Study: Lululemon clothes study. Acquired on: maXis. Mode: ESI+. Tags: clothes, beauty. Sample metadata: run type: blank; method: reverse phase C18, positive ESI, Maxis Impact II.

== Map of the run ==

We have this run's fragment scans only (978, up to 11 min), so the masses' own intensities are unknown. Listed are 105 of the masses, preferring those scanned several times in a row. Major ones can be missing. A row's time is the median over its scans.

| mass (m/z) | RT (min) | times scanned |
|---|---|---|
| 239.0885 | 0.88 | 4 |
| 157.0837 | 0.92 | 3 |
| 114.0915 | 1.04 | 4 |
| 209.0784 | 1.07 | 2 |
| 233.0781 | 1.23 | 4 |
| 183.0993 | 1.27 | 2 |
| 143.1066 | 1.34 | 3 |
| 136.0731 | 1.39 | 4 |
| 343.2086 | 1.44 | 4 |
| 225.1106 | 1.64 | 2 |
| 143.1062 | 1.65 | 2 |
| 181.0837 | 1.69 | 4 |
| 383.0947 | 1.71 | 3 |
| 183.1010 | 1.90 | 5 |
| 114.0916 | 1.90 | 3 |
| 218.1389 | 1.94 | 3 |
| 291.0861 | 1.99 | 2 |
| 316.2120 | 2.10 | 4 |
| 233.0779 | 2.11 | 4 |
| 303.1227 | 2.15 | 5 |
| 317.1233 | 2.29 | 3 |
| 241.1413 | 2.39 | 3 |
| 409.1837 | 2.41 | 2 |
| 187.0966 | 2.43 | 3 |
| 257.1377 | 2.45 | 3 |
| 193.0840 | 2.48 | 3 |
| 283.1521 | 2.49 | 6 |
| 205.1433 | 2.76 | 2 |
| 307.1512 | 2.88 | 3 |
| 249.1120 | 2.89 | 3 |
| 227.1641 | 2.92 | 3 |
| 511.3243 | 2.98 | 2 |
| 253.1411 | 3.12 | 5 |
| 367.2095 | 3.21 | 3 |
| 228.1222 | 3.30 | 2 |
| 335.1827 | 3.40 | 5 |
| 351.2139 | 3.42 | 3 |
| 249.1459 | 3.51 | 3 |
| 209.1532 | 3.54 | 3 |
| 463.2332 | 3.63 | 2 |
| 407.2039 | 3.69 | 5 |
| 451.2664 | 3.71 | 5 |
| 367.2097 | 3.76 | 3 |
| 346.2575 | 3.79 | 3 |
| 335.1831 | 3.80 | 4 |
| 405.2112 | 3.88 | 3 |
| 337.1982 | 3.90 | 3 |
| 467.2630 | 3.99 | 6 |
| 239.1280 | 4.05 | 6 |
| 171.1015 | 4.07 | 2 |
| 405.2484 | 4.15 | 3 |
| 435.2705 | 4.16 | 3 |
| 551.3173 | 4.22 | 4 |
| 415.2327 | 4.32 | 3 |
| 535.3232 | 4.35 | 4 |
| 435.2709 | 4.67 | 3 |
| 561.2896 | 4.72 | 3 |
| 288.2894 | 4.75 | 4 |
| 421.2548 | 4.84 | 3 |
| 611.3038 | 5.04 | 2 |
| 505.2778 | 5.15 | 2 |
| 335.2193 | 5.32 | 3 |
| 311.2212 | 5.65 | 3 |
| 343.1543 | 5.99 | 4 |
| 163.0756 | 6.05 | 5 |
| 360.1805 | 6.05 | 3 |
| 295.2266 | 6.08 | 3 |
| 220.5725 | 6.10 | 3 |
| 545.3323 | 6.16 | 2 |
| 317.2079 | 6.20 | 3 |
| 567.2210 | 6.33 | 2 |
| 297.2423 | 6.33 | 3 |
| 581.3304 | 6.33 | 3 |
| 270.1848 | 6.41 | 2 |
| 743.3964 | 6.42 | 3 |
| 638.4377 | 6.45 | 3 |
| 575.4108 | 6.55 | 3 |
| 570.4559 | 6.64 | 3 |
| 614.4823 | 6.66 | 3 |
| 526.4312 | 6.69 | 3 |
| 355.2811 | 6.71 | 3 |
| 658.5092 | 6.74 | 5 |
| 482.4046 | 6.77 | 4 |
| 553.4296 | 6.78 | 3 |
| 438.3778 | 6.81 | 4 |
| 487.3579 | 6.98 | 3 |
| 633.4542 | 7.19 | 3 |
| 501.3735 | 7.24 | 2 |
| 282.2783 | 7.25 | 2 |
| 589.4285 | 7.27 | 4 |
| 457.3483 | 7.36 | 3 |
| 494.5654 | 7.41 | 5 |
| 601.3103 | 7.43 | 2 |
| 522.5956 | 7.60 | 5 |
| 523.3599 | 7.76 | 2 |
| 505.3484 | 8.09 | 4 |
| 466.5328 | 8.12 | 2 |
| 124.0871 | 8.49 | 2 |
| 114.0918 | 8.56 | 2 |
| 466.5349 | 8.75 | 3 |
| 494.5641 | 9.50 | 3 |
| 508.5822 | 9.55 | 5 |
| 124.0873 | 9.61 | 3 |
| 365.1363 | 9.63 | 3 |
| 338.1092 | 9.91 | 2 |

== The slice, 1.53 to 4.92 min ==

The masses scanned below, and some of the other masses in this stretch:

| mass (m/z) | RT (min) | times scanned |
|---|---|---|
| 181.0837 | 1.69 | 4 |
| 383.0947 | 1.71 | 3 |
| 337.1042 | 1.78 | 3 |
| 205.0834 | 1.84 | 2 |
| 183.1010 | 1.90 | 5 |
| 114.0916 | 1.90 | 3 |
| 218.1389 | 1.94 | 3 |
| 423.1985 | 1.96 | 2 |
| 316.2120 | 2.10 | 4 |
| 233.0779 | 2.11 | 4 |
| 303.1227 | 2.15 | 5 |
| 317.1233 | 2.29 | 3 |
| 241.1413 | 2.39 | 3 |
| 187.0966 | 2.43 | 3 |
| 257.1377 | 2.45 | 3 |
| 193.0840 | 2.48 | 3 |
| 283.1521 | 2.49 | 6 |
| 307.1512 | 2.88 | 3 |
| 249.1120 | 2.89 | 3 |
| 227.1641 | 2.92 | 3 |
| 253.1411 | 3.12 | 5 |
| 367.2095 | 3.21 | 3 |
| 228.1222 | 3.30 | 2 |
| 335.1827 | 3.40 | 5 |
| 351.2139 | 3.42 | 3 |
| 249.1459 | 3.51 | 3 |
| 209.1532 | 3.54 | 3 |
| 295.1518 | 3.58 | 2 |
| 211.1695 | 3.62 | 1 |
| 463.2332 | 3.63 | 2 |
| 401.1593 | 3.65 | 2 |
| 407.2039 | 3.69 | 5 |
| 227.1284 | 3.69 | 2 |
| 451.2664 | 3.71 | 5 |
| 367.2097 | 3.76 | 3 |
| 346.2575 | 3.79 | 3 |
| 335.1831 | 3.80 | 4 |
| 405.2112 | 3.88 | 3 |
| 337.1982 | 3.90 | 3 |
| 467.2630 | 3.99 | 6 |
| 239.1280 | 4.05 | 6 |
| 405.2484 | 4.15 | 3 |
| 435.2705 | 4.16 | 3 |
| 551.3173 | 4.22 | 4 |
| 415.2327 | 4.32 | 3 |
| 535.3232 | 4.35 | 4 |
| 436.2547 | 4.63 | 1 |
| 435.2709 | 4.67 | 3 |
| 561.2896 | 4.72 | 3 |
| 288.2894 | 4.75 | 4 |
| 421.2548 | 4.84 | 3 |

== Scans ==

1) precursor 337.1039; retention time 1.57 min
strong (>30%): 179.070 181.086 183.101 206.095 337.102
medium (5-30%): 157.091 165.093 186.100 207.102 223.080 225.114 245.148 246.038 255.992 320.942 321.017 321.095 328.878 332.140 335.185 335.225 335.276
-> Best ion formula, uncertain: C18H18NaO5+. Another ion of the same compound would help confirm this.

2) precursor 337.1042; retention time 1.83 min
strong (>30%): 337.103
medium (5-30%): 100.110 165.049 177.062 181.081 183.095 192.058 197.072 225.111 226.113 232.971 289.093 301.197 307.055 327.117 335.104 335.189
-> Best ion formula, uncertain: C18H18NaO5+. Another ion of the same compound would help confirm this.

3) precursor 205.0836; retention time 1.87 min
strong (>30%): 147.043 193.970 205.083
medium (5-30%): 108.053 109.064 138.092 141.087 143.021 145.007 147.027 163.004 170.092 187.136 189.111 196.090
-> Composition C10H14NaO3+; not identified further. Another ion of the same compound would help confirm this.

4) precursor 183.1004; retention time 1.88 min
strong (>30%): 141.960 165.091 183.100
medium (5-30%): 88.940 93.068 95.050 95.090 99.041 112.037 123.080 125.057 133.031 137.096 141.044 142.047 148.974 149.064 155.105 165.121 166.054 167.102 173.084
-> Best ion formula, uncertain: C10H15O3+. Some main peaks are unassigned, so the spectrum may be mixed.

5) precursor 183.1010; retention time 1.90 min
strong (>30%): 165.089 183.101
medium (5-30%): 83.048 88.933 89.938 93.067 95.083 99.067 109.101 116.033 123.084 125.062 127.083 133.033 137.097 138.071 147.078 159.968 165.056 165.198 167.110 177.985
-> Best ion formula, uncertain: C10H15O3+.

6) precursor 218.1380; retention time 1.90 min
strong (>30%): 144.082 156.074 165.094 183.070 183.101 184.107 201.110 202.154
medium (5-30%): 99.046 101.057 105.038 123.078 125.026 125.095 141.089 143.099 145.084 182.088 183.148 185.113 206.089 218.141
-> Best ion formula, uncertain: C10H20NO4+. Some main peaks are unassigned, so the spectrum may be mixed.

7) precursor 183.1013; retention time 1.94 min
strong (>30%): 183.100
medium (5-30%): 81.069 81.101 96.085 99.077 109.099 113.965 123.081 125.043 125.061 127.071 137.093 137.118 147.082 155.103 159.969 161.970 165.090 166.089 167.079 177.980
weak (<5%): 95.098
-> Composition C10H15O3+; not identified further.

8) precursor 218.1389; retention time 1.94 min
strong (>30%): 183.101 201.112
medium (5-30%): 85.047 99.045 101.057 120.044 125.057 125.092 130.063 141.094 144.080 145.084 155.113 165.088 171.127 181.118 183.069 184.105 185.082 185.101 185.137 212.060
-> Composition C10H20NO4+; not identified further. This scan alone may not settle the call.
Peak assignments: 99.045 C5H7O2+ (loss of C5H13NO2) | 183.101 C10H15O3+ (loss of H2O + NH3) | 201.112 C10H17O4+ (loss of NH3)

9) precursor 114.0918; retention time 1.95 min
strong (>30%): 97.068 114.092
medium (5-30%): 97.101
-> Best ion formula, uncertain: C6H12NO+. This scan alone may not settle the call.

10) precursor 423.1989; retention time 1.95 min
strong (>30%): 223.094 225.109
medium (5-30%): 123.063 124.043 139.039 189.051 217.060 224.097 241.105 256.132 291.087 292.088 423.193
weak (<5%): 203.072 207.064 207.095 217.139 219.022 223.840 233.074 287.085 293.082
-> Best ion formula, uncertain: C20H32NaO8+.
Peak assignments: 189.051 C9H10NaO3+ | 203.072 C12H11O3+ | 223.094 C10H16NaO4+ | 225.109 C10H18NaO4+ (loss of C10H14O4) | 291.087 C13H16NaO6+ (loss of C7H16O2)

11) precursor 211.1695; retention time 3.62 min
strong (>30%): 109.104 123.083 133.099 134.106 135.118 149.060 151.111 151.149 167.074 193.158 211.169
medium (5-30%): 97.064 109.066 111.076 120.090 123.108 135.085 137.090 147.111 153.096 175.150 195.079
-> Composition C13H23O2+; not identified further. Some main peaks are unassigned, so the spectrum may be mixed.

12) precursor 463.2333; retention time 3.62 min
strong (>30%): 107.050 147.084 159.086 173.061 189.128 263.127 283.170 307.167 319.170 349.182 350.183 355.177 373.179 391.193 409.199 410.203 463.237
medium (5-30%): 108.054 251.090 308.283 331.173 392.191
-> Best ion formula, uncertain: C25H35O8+.
Peak assignments: 107.050 C7H7O+ | 173.061 C11H9O2+ | 189.128 C13H17O+ | 251.090 C13H15O5+ | 263.127 C15H19O4+ | 283.170 C19H23O2+ (loss of C6H12O6) | 319.170 C22H23O2+ | 355.177 C18H27O7+ (loss of C7H8O) | 373.179 C25H25O3+ | 391.193 C25H27O4+ | 409.199 C25H29O5+ (loss of 3 H2O) | 463.237 precursor

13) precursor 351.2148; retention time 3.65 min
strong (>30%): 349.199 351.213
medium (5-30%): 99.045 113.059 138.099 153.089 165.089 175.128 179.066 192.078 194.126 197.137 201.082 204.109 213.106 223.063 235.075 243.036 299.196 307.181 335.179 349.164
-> Best ion formula, uncertain: C20H31O5+. This scan alone may not settle the call.

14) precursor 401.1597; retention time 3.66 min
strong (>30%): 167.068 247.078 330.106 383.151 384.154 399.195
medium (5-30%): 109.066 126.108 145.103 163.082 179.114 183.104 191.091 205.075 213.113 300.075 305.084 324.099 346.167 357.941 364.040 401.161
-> Best ion formula, uncertain: C22H25O7+. This scan alone may not settle the call. Some main peaks are unassigned, so the spectrum may be mixed.

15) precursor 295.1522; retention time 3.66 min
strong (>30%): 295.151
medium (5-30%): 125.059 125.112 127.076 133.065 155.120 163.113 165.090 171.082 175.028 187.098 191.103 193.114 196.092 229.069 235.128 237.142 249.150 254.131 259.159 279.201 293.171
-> Best ion formula, uncertain: C16H23O5+. This scan alone may not settle the call. Some main peaks are unassigned, so the spectrum may be mixed.

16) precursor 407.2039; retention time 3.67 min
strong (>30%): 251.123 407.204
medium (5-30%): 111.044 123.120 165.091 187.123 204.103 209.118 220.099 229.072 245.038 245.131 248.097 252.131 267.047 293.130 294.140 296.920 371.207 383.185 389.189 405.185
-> Best ion formula, uncertain: C20H32NaO7+. This spectrum alone may not be enough to confirm it.

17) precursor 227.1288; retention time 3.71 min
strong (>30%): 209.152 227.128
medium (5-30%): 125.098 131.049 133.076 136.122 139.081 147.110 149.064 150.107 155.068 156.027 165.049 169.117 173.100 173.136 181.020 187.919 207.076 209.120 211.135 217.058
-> Best ion formula, uncertain: C12H19O4+. This scan alone may not settle the call. Some main peaks are unassigned, so the spectrum may be mixed.

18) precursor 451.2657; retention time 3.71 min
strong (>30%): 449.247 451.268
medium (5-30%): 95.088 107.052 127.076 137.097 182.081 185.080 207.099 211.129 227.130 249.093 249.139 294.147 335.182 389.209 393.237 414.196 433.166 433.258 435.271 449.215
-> Neutral losses: H2O to 433.258.

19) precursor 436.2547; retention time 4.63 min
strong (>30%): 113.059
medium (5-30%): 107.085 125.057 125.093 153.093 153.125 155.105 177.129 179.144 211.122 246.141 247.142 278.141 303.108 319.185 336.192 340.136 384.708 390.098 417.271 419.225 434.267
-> Unassigned.

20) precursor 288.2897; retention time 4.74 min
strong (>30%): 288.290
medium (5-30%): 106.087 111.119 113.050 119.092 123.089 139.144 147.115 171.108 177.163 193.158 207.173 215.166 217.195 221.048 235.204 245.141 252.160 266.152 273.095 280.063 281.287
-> Best ion formula, uncertain: C17H38NO2+. This scan alone may not settle the call.

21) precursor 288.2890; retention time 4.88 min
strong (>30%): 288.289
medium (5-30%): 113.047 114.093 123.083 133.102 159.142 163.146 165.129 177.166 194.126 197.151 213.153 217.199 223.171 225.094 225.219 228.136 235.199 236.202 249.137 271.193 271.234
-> Best ion formula, uncertain: C17H38NO2+. This scan alone may not settle the call. Some main peaks are unassigned, so the spectrum may be mixed.

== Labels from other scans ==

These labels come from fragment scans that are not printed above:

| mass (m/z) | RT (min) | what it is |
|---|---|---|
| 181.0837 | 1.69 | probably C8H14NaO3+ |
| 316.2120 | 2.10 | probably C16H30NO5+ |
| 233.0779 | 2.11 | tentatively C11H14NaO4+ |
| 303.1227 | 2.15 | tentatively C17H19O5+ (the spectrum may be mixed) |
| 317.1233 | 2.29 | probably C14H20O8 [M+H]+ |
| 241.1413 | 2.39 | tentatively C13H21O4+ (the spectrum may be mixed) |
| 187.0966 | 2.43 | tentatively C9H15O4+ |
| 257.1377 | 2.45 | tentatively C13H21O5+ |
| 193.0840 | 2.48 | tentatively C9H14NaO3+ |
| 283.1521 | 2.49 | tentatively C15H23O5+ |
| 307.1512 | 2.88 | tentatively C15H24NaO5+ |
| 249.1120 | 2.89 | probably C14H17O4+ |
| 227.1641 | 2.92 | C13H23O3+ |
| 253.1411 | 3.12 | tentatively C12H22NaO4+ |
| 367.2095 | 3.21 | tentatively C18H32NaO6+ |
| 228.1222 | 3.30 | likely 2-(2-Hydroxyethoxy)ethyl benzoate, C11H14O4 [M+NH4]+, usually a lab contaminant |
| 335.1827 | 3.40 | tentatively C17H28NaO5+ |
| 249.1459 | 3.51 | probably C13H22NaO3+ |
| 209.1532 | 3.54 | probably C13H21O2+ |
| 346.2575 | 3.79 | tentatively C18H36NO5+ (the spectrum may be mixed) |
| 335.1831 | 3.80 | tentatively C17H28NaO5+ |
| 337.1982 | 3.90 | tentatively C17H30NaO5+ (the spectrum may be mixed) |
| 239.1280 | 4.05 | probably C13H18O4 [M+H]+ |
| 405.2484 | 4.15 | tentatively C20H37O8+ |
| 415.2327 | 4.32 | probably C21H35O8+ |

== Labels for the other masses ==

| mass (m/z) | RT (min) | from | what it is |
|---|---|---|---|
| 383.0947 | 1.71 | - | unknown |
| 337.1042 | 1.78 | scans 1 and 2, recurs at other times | tentatively C18H18NaO5+ (perhaps background, or a peak's tail) |
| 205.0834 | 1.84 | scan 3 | probably C10H14NaO3+ |
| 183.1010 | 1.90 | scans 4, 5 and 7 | tentatively C10H15O3+ (the spectrum may be mixed) |
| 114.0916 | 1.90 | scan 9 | tentatively C6H12NO+ |
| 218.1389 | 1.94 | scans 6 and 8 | tentatively C10H20NO4+ (the spectrum may be mixed) |
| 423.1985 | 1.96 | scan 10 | tentatively C20H32NaO8+ |
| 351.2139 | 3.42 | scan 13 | tentatively C20H31O5+ |
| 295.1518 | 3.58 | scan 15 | tentatively C16H23O5+ (the spectrum may be mixed) |
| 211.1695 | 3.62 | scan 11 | probably C13H23O2+ (the spectrum may be mixed) |
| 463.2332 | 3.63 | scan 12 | tentatively C25H35O8+ |
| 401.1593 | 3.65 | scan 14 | tentatively C22H25O7+ (the spectrum may be mixed) |
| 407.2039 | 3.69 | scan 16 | tentatively C20H32NaO7+ |
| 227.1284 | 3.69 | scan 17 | tentatively C12H19O4+ (the spectrum may be mixed) |
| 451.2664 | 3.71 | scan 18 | unknown |
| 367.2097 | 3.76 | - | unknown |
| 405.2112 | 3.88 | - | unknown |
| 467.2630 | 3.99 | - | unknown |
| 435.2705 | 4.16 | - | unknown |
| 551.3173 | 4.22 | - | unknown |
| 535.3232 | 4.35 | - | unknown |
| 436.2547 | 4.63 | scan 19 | unknown |
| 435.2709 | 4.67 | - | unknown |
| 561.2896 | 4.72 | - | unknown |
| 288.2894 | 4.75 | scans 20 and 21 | tentatively C17H38NO2+ |
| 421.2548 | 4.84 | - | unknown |